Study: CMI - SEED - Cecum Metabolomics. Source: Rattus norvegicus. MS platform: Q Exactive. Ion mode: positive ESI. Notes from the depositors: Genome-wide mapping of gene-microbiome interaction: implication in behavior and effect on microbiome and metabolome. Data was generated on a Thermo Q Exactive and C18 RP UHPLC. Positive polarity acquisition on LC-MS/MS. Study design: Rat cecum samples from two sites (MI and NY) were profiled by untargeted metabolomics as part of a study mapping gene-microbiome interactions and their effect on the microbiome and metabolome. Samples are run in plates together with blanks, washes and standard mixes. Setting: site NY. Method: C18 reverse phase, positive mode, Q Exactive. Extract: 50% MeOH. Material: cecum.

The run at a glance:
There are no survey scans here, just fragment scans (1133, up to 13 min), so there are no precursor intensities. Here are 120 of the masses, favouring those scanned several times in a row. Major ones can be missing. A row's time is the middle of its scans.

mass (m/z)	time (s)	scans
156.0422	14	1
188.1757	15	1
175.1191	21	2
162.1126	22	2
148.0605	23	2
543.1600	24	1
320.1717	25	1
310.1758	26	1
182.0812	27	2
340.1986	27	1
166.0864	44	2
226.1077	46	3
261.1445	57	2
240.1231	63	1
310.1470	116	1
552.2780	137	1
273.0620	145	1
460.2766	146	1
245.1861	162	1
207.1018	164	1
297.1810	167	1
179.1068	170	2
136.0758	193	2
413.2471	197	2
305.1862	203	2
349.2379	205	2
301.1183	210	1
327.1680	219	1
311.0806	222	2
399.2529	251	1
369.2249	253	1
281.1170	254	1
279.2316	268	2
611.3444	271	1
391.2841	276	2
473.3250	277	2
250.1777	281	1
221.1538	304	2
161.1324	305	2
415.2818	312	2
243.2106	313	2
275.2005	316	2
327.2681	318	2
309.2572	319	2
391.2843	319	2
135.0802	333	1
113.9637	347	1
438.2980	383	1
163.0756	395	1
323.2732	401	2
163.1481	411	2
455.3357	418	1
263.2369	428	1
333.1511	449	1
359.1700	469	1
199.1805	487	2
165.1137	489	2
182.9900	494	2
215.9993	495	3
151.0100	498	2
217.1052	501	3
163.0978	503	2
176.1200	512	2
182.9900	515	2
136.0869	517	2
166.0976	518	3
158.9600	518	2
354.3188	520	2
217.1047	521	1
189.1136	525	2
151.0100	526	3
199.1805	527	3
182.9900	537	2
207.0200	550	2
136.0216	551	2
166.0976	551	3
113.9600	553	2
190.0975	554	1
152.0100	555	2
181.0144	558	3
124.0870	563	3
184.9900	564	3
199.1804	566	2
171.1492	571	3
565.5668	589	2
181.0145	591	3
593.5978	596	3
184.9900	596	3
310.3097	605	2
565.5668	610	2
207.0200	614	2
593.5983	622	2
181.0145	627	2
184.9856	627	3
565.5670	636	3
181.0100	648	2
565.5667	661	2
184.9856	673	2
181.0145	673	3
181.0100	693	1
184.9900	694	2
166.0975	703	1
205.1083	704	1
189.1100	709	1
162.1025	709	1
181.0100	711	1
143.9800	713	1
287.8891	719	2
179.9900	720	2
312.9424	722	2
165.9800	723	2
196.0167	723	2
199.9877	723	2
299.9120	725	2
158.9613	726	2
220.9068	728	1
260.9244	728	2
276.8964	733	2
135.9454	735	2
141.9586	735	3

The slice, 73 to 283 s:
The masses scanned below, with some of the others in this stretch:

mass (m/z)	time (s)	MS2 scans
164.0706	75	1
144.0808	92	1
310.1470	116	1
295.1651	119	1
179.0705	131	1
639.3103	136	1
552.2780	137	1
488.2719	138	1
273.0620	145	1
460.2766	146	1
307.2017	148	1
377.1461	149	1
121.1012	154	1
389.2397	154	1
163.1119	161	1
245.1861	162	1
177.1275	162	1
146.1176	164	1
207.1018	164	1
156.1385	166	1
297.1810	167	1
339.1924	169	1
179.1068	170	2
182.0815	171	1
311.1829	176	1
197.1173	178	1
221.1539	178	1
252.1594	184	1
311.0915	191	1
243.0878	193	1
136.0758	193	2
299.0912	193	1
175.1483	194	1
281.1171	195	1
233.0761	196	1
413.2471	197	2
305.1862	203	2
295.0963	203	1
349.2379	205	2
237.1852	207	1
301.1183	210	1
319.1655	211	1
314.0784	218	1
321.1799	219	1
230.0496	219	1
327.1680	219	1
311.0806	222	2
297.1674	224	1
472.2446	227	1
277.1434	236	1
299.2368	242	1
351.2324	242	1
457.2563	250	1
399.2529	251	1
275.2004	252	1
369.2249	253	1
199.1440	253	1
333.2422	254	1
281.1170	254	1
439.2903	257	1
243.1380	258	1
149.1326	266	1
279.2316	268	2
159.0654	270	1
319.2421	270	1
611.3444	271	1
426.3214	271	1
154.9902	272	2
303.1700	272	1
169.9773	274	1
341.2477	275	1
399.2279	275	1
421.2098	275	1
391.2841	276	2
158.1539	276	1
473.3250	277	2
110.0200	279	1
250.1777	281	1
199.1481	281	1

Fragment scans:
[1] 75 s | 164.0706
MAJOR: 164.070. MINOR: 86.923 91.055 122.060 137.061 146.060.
Likely formula C9H9NO2 ([M+H]+, ion C9H10NO2+). Estimated probability 0.91.
Candidates for C9H9NO2 [M+H]+, with the chance of each: O=C1CCc2cc(O)ccc2N1, p=12%; 7-Hydroxy-3,4-dihydrocarbostyril, O=C1CCc2ccc(O)cc2N1, p=10%; 7-amino-4-hydroxy-2,3-dihydroinden-1-one, Nc1ccc(O)c2c1C(=O)CC2, p=9%; none of these, p=69%
Peaks: m/z 91.055 C7H7+ (loss of C2H3NO2); m/z 122.060 C7H8NO+ (loss of C2H2O); m/z 137.061 C8H9O2+ (loss of HCN); m/z 146.060 C9H8NO+ (loss of H2O); m/z 164.070 C9H10NO2+ precursor

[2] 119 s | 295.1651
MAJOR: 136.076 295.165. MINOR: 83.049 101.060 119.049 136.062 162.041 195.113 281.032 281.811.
Likely formula C15H22N2O4 ([M+H]+, ion C15H23N2O4+). Estimated probability 0.91.
Candidates for C15H22N2O4 [M+H]+, with the chance of each: H-Tyr-Leu-OH, CC(C)CC(NC(=O)C(N)Cc1ccc(O)cc1)C(=O)O, p=11%; H-Tyr-Ile-OH, CCC(C)C(NC(=O)C(N)Cc1ccc(O)cc1)C(=O)O, p=4%; none of these, p=85%
Peaks: m/z 101.060 C5H9O2+ (loss of C10H14N2O2); m/z 119.049 C8H7O+ (loss of C7H16N2O3); m/z 136.062 C7H8N2O+•; m/z 136.076 C8H10NO+ (loss of C7H13NO3); m/z 195.113 C10H15N2O2+ (loss of C5H8O2); m/z 295.165 C15H23N2O4+ precursor

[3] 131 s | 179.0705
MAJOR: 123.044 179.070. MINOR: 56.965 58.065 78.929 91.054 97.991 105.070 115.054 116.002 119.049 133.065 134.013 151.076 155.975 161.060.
Likely formula C10H10O3 ([M+H]+, ion C10H11O3+). Estimated probability 0.92.
Candidates for C10H10O3 [M+H]+, with the chance of each: 5,6-dihydroxy-2-methyl-2,3-dihydroinden-1-one, CC1Cc2cc(O)c(O)cc2C1=O, p=17%; 3-(3,4-dihydroxyphenyl)-2-methylprop-2-enal, CC(C=O)=Cc1ccc(O)c(O)c1, p=4%; 6,7-dihydroxy-3,4-dihydro-2H-naphthalen-1-one, O=C1CCCc2cc(O)c(O)cc21, p=3%; none of these, p=76%
Peaks: m/z 91.054 C7H7+ (loss of C3H4O3); m/z 119.049 C8H7O+ (loss of C2H4O2); m/z 123.044 C7H7O2+ (loss of C3H4O); m/z 133.065 C9H9O+ (loss of CH2O2); m/z 151.076 C9H11O2+ (loss of CO); m/z 161.060 C10H9O2+ (loss of H2O); m/z 179.070 C10H11O3+ precursor

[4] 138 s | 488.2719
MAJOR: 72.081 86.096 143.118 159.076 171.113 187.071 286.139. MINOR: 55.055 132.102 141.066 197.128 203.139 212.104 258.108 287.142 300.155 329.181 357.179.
Likely formula C21H37N5O8 ([M+H]+, ion C21H38N5O8+). Estimated probability 0.98. Likely class: Carboxylic acids and derivatives.
Candidates for C21H37N5O8 [M+H]+, with the chance of each: CC(C)CC(NC(=O)C(C)NC(=O)C(CC(=O)O)NC(=O)C(C)NC(=O)C(N)C(C)C)C(=O)O (in silico), p=10%; none of these, p=90%
Peaks: m/z 72.081 C4H10N+; m/z 86.096 C5H12N+; m/z 132.102 C6H14NO2+; m/z 141.066 C6H9N2O2+; m/z 143.118 C7H15N2O+; m/z 159.076 C6H11N2O3+; m/z 171.113 C8H15N2O2+; m/z 187.071 C7H11N2O4+; m/z 203.139 C9H19N2O3+; m/z 286.139 C12H20N3O5+; m/z 329.181 C14H25N4O5+ (loss of C7H13NO3)

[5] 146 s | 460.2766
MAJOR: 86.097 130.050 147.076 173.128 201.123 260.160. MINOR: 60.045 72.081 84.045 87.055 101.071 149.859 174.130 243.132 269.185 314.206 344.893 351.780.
Likely formula C20H37N5O7 ([M+H]+, ion C20H38N5O7+). Estimated probability 1.00.
Peaks: m/z 60.045 C2H6NO+; m/z 86.097 C5H12N+; m/z 87.055 C3H7N2O+; m/z 130.050 C5H8NO3+; m/z 147.076 C5H11N2O3+; m/z 173.128 C8H17N2O2+; m/z 201.123 C9H17N2O3+; m/z 260.160 C11H22N3O4+

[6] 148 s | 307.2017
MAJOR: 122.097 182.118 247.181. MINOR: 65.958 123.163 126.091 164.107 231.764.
Tentative composition C17H27N2O3+. Estimated probability 0.51.
Peaks: m/z 122.097 C8H12N+ (loss of C9H15NO3); m/z 126.091 C7H12NO+ (loss of C10H15NO2); m/z 164.107 C10H14NO+ (loss of C7H13NO2); m/z 182.118 C10H16NO2+ (loss of C7H11NO); m/z 247.181 C15H23N2O+ (loss of C2H4O2)

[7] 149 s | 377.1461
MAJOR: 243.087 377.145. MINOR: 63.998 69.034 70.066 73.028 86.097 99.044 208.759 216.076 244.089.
Level 3: C17H20N4O6 | [M+H]+ | Riboflavin or isomer | Cc1cc2nc3c(O)nc(=O)nc-3n(CC(O)C(O)C(O)CO)c2cc1C. Compound class: Organoheterocyclic compounds > Pteridines and derivatives.
Peaks: m/z 69.034 C4H5O+; m/z 73.028 C3H5O2+; m/z 99.044 C5H7O2+; m/z 216.076 C11H10N3O2+ (loss of C6H11NO4); m/z 377.145 C17H21N4O6+ precursor

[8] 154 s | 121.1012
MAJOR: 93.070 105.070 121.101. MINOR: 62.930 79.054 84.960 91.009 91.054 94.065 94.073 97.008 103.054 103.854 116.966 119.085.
Composition C9H13+; not identified further. Estimated probability 1.00. Likely class: Benzene and substituted derivatives.
Peaks: m/z 79.054 C6H7+ (loss of C3H6); m/z 91.054 C7H7+ (loss of C2H6); m/z 93.070 C7H9+ (loss of C2H4); m/z 105.070 C8H9+ (loss of CH4); m/z 121.101 C9H13+ precursor

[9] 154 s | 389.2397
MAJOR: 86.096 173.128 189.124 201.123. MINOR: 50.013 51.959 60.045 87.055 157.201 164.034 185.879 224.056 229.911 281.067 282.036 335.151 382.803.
Likely formula C17H32N4O6 ([M+H]+, ion C17H33N4O6+). Estimated probability 0.98. Likely class: Polypeptides.
Candidates for C17H32N4O6 [M+H]+, with the chance of each: CC(C)CC(NC(=O)C(N)CO)C(=O)NC(CC(C)C)C(=O)NCC(=O)O (in silico), p=12%; CCC(C)C(NC(=O)C(N)CO)C(=O)NC(CC(C)C)C(=O)NCC(=O)O (in silico), p=3%; none of these, p=85%
Peaks: m/z 86.096 C5H12N+; m/z 87.055 C3H7N2O+; m/z 164.034 C8H6NO3+; m/z 173.128 C8H17N2O2+; m/z 189.124 C8H17N2O3+; m/z 201.123 C9H17N2O3+ (loss of C8H16N2O3)

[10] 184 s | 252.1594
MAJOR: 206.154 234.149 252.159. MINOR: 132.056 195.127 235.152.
Likely formula C14H21NO3 ([M+H]+, ion C14H22NO3+). Estimated probability 0.92.
Candidates for C14H21NO3 [M+H]+, with the chance of each: CC(C)CC(NCCc1ccc(O)cc1)C(=O)O, p=10%; 8-(5-hydroxy-6-methyl-2-pyridinyl)octanoic acid, Cc1nc(CCCCCCCC(=O)O)ccc1O, p=6%; 2-[(2-hydroxy-2-phenylethyl)amino]-4-methylpentanoic acid, CC(C)CC(NCC(O)c1ccccc1)C(=O)O, p=5%; none of these, p=79%
Peaks: m/z 132.056 C9H8O+•; m/z 206.154 C13H20NO+ (loss of CH2O2); m/z 234.149 C14H20NO2+ (loss of H2O); m/z 252.159 C14H22NO3+ precursor

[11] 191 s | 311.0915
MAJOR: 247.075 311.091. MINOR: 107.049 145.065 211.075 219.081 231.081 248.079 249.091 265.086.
Likely formula C18H14O5 ([M+H]+, ion C18H15O5+). Estimated probability 0.97.
Peaks: m/z 107.049 C7H7O+; m/z 211.075 C14H11O2+ (loss of C4H4O3); m/z 219.081 C16H11O+ (loss of C2H4O4); m/z 247.075 C17H11O2+ (loss of CH2O2 + H2O); m/z 265.086 C17H13O3+ (loss of CH2O2); m/z 311.091 C18H15O5+ precursor

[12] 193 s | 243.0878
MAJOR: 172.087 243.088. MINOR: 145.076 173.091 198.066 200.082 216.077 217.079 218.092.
[M+H]+ of C12H10N4O2: lumichrome, Cc1cc2nc3[nH]c(=O)[nH]c(=O)c3nc2cc1C. Estimated probability 0.95. Likely class: Pteridines and derivatives.
Candidates for C12H10N4O2 [M+H]+, with the chance of each: lumichrome, Cc1cc2nc3[nH]c(=O)[nH]c(=O)c3nc2cc1C, p=95%; none of these, p=5%
Peaks: m/z 172.087 C10H10N3+ (loss of C2HNO2); m/z 198.066 C11H8N3O+ (loss of CH3NO); m/z 200.082 C11H10N3O+ (loss of HNCO); m/z 216.077 C11H10N3O2+ (loss of HCN); m/z 243.088 C12H11N4O2+ precursor

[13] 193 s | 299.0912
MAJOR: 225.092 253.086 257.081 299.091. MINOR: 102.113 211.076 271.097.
Composition C17H15O5+; not identified further. Estimated probability 1.00.
Peaks: m/z 211.076 C14H11O2+ (loss of C3H4O3); m/z 225.092 C15H13O2+ (loss of C2H2O3); m/z 253.086 C16H13O3+ (loss of CH2O2); m/z 257.081 C15H13O4+ (loss of C2H2O); m/z 271.097 C16H15O4+ (loss of CO); m/z 299.091 C17H15O5+ precursor

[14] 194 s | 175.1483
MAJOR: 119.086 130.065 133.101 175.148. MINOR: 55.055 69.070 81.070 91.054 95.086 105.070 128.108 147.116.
Composition C13H19+; not identified further. Estimated probability 0.98.
Peaks: m/z 55.055 C4H7+ (loss of C9H12); m/z 69.070 C5H9+ (loss of C8H10); m/z 81.070 C6H9+ (loss of C7H10); m/z 91.054 C7H7+ (loss of C6H12); m/z 95.086 C7H11+ (loss of C6H8); m/z 105.070 C8H9+ (loss of C5H10); m/z 119.086 C9H11+ (loss of C4H8); m/z 133.101 C10H13+ (loss of C3H6); m/z 147.116 C11H15+ (loss of C2H4); m/z 175.148 C13H19+ precursor

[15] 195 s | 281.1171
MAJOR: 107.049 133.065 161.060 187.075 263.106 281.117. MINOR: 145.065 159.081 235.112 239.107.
Composition C18H17O3+; not identified further. Estimated probability 1.00.
Peaks: m/z 107.049 C7H7O+ (loss of C11H10O2); m/z 133.065 C9H9O+ (loss of C9H8O2); m/z 145.065 C10H9O+ (loss of C8H8O2); m/z 159.081 C11H11O+ (loss of C7H6O2); m/z 161.060 C10H9O2+ (loss of C8H8O); m/z 187.075 C12H11O2+ (loss of C6H6O); m/z 239.107 C16H15O2+ (loss of C2H2O); m/z 263.106 C18H15O2+ (loss of H2O); m/z 281.117 C18H17O3+ precursor

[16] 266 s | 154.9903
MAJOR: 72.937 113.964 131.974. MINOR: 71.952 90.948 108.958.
Reads as inorganic or metal-containing ion. Estimated probability 0.80.

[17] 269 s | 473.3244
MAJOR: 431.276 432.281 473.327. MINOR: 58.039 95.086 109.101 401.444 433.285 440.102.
[M+Na]+ of C27H46O5; a weak lead is CC(C)OC(=O)CCC(C)C1CCC2C3C(O)CC4CC(O)CCC4(C)C3CC(O)C12C or something close to it. Estimated probability 0.51.
Candidates for C27H46O5 [M+Na]+, with the chance of each: CC(C)OC(=O)CCC(C)C1CCC2C3C(O)CC4CC(O)CCC4(C)C3CC(O)C12C, p=21%; CC(C)OC(=O)CCC(C)C1CCC2C3C(O)C(O)C4CC(O)CCC4(C)C3CCC12C, p=20%; CC(C)OC1CC2CC(O)CCC2(C)C2CC(O)C3(C)C(C(C)CCC(=O)O)CCC3C12, p=4%; none of these, p=55%
Peaks: m/z 431.276 C24H40NaO5+ (loss of C3H6); m/z 473.327 C27H46NaO5+ precursor

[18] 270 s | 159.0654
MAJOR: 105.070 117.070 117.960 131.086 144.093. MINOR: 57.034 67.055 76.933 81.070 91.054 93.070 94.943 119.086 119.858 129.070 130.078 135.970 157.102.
Reads as inorganic or metal-containing ion. A better scan would help confirm this. Estimated probability 0.78.

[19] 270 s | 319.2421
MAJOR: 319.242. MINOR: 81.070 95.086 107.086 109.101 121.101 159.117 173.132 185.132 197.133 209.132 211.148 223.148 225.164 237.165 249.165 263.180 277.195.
Tentative composition C24H31+. Estimated probability 0.77.
Peaks: m/z 81.070 C6H9+; m/z 95.086 C7H11+; m/z 107.086 C8H11+; m/z 109.101 C8H13+; m/z 121.101 C9H13+ (loss of C15H18); m/z 159.117 C12H15+ (loss of C12H16); m/z 173.132 C13H17+ (loss of C11H14); m/z 185.132 C14H17+ (loss of C10H14); m/z 197.133 C15H17+ (loss of C9H14); m/z 209.132 C16H17+ (loss of C8H14); m/z 211.148 C16H19+ (loss of C8H12); m/z 223.148 C17H19+ (loss of C7H12); m/z 225.164 C17H21+ (loss of C7H10); m/z 237.165 C18H21+ (loss of C6H10); m/z 263.180 C20H23+ (loss of C4H8); m/z 277.195 C21H25+ (loss of C3H6); m/z 319.242 C24H31+ precursor

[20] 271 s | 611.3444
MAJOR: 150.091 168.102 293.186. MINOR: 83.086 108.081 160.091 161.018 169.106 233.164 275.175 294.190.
Tentative composition C33H47N4O7+. A better scan would help confirm this. Estimated probability 0.83.
Peaks: m/z 108.081 C7H10N+; m/z 150.091 C9H12NO+; m/z 168.102 C9H14NO2+; m/z 275.175 C16H23N2O2+; m/z 293.186 C16H25N2O3+

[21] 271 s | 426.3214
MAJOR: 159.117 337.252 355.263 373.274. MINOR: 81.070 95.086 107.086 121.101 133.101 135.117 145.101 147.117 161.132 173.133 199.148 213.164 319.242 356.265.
[M+NH4]+ of C24H40O5, probably Muricholic acid, CC(CCC(=O)O)C1CCC2C3C(O)C(O)C4CC(O)CCC4(C)C3CCC12C. Estimated probability 0.73. Likely class: Steroids and steroid derivatives.
Candidates for C24H40O5 [M+NH4]+, with the chance of each: Muricholic acid, CC(CCC(=O)O)C1CCC2C3C(O)C(O)C4CC(O)CCC4(C)C3CCC12C, p=73%; CC(CCC(=O)O)C1CCC2C3C(O)CC4CC(O)CCC4(C)C3C(O)CC12C, p=5%; none of these, p=22%
Peaks: m/z 81.070 C6H9+; m/z 95.086 C7H11+; m/z 107.086 C8H11+; m/z 121.101 C9H13+; m/z 133.101 C10H13+; m/z 135.117 C10H15+; m/z 145.101 C11H13+; m/z 147.117 C11H15+; m/z 159.117 C12H15+; m/z 161.132 C12H17+; m/z 173.133 C13H17+; m/z 199.148 C15H19+; m/z 213.164 C16H21+; m/z 337.252 C24H33O+; m/z 355.263 C24H35O2+; m/z 373.274 C24H37O3+ (loss of 2 H2O + NH3)

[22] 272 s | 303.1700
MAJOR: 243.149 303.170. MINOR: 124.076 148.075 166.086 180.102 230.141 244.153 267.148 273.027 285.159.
[M+H]+ of C17H22N2O3; a weak lead is CCC1=C(C)C(=O)NC1=Cc1[nH]c(C)c(CCC(=O)O)c1C or something close to it. Estimated probability 0.52.
Candidates for C17H22N2O3 [M+H]+, with the chance of each: CCC1=C(C)C(=O)NC1=Cc1[nH]c(C)c(CCC(=O)O)c1C, p=29%; CCC1=C(CC)C(=Cc2[nH]cc(CCC(=O)O)c2C)NC1=O, p=5%; CCC1=C(C)C(=O)NC1=Cc1cc(C)c(CCCC(=O)O)[nH]1, p=4%; none of these, p=62%
Peaks: m/z 124.076 C7H10NO+ (loss of C10H13NO2); m/z 148.075 C9H10NO+ (loss of C8H13NO2); m/z 166.086 C9H12NO2+ (loss of C8H11NO); m/z 180.102 C10H14NO2+ (loss of C7H9NO); m/z 243.149 C15H19N2O+ (loss of C2H4O2); m/z 303.170 C17H23N2O3+ precursor

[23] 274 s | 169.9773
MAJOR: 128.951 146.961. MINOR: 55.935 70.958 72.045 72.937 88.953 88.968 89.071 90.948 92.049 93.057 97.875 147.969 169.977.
Reads as inorganic or metal-containing ion. Estimated probability 0.80.

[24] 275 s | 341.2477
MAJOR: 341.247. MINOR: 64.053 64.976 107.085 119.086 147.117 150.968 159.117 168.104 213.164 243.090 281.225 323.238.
Likely formula C23H32O2 ([M+H]+, ion C23H33O2+). Estimated probability 0.88.
Candidates for C23H32O2 [M+H]+, with the chance of each: CC=C1CCC2C(=C1C)CC1C2CC=C2CC(OC(C)=O)CCC21C, p=28%; C=C1CC2(C)CCC3C(CC=C4CC(OC(C)=O)CCC43C)C2C1=C, p=20%; C#CC1CCC2C3C(OC(C)=O)C=C4CCCCC4(C)C3CCC12C, p=10%; none of these, p=42%
Peaks: m/z 107.085 C8H11+; m/z 119.086 C9H11+; m/z 147.117 C11H15+ (loss of C12H18O2); m/z 159.117 C12H15+ (loss of C11H18O2); m/z 213.164 C16H21+ (loss of C7H12O2); m/z 323.238 C23H31O+ (loss of H2O); m/z 341.247 C23H33O2+ precursor

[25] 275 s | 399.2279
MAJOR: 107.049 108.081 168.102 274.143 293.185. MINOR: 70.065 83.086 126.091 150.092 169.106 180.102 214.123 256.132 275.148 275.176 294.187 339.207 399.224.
Likely formula C23H30N2O4 ([M+H]+, ion C23H31N2O4+). Estimated probability 0.84.
Peaks: m/z 83.086 C6H11+; m/z 107.049 C7H7O+; m/z 108.081 C7H10N+; m/z 126.091 C7H12NO+; m/z 150.092 C9H12NO+; m/z 168.102 C9H14NO2+; m/z 214.123 C14H16NO+ (loss of C9H15NO3); m/z 274.143 C16H20NO3+ (loss of C7H11NO); m/z 275.176 C16H23N2O2+ (loss of C7H8O2); m/z 293.185 C16H25N2O3+ (loss of C7H6O); m/z 339.207 C21H27N2O2+ (loss of C2H4O2); m/z 399.224 C23H31N2O4+ precursor

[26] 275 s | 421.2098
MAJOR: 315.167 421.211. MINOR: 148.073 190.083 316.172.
Appears at about the same time as scan 25, and together they fit one molecule, C23H30N2O4, as [M+H]+ there and [M+Na]+ here. The ion is then C23H30N2NaO4+.
Peaks: m/z 148.073 C7H11NNaO+; m/z 315.167 C16H24N2NaO3+ (loss of C7H6O); m/z 421.211 C23H30N2NaO4+ precursor

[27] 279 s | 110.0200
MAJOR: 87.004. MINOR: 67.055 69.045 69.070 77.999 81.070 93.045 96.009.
Unknown.

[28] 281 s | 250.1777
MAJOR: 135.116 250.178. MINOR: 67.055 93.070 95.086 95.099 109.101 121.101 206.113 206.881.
Likely formula C13H25NO2 ([M+Na]+, ion C13H25NNaO2+). Another ion of the same compound would help confirm this. Estimated probability 0.79.
Peaks: m/z 67.055 C5H7+ (loss of C8H18NNaO2); m/z 93.070 C7H9+; m/z 95.086 C7H11+ (loss of C6H14NNaO2); m/z 109.101 C8H13+ (loss of C5H12NNaO2); m/z 121.101 C9H13+; m/z 135.116 C10H15+; m/z 250.178 C13H25NNaO2+ precursor

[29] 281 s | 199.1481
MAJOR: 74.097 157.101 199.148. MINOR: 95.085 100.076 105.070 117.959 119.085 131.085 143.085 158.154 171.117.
Tentative composition C15H19+.

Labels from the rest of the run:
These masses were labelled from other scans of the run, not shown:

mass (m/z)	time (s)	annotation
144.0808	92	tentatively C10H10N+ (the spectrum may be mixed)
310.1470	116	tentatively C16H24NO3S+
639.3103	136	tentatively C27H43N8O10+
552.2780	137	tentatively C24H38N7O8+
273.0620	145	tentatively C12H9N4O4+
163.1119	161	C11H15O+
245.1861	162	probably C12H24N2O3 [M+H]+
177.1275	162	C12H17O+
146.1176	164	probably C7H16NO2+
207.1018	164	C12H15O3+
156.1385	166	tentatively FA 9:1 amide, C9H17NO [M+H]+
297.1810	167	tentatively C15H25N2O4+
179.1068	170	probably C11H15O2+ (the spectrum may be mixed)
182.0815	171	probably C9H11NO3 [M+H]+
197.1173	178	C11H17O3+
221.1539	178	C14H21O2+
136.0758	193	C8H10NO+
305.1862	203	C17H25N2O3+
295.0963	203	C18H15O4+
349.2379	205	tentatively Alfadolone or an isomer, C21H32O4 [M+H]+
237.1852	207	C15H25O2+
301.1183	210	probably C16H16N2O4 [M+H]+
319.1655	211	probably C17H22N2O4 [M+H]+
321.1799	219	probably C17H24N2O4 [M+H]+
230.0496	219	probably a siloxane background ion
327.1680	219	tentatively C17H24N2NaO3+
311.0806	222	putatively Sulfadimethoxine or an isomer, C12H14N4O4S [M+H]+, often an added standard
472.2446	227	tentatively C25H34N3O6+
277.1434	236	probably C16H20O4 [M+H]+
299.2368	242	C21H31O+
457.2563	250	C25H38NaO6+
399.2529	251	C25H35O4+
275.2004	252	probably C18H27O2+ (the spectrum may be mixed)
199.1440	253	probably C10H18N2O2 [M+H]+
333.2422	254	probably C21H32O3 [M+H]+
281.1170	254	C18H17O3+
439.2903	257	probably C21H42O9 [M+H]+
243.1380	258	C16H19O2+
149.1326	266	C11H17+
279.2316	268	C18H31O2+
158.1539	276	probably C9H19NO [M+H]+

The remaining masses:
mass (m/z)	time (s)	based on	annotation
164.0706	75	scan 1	probably C9H9NO2 [M+H]+
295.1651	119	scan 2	probably C15H22N2O4 [M+H]+
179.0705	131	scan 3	probably C10H10O3 [M+H]+
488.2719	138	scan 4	probably C21H37N5O8 [M+H]+
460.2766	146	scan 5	probably C20H37N5O7 [M+H]+
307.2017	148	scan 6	tentatively C17H27N2O3+
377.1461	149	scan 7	tentatively Riboflavin or an isomer, C17H20N4O6 [M+H]+
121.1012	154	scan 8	C9H13+
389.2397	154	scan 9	probably C17H32N4O6 [M+H]+
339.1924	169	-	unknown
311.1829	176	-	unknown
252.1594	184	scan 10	probably C14H21NO3 [M+H]+
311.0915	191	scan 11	probably C18H14O5 [M+H]+
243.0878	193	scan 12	lumichrome, C12H10N4O2 [M+H]+
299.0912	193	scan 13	C17H15O5+
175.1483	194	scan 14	C13H19+
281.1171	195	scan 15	C18H17O3+
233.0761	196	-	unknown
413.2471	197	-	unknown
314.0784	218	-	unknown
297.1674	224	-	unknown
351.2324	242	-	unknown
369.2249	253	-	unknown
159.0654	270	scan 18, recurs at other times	probably an inorganic or metal-containing ion (perhaps background, or a peak's tail)
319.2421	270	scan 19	tentatively C24H31+
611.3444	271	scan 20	tentatively C33H47N4O7+
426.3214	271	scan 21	likely Muricholic acid, C24H40O5 [M+NH4]+
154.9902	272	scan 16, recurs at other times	probably an inorganic or metal-containing ion (perhaps background, or a peak's tail)
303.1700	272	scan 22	tentatively CCC1=C(C)C(=O)NC1=Cc1[nH]c(C)c(CCC(=O)O)c1C or an isomer, C17H22N2O3 [M+H]+
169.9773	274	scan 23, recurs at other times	probably an inorganic or metal-containing ion (perhaps background, or a peak's tail)
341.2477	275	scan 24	probably C23H32O2 [M+H]+
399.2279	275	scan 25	probably C23H30N2O4 [M+H]+
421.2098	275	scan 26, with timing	probably [M+Na]+ of the molecule that gives 399.2279 (C23H30N2O4)
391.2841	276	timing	probably [M+H-H2O]+ of the molecule that gives 426.3214 (likely Muricholic acid)
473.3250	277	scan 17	tentatively CC(C)OC(=O)CCC(C)C1CCC2C3C(O)CC4CC(O)CCC4(C)C3CC(O)C12C or an isomer, C27H46O5 [M+Na]+
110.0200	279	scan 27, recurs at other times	unknown (perhaps background, or a peak's tail)
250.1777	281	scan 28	probably C13H25NO2 [M+Na]+
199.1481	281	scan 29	tentatively C15H19+

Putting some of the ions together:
- At 271 s, 2 masses probably come from one molecule, likely Muricholic acid (C24H40O5): 426.3214 [M+NH4]+ and 391.2841 [M+H-H2O]+.
- At 275 s, 2 masses probably come from one molecule, C23H30N2O4: 399.2279 [M+H]+ and 421.2098 [M+Na]+.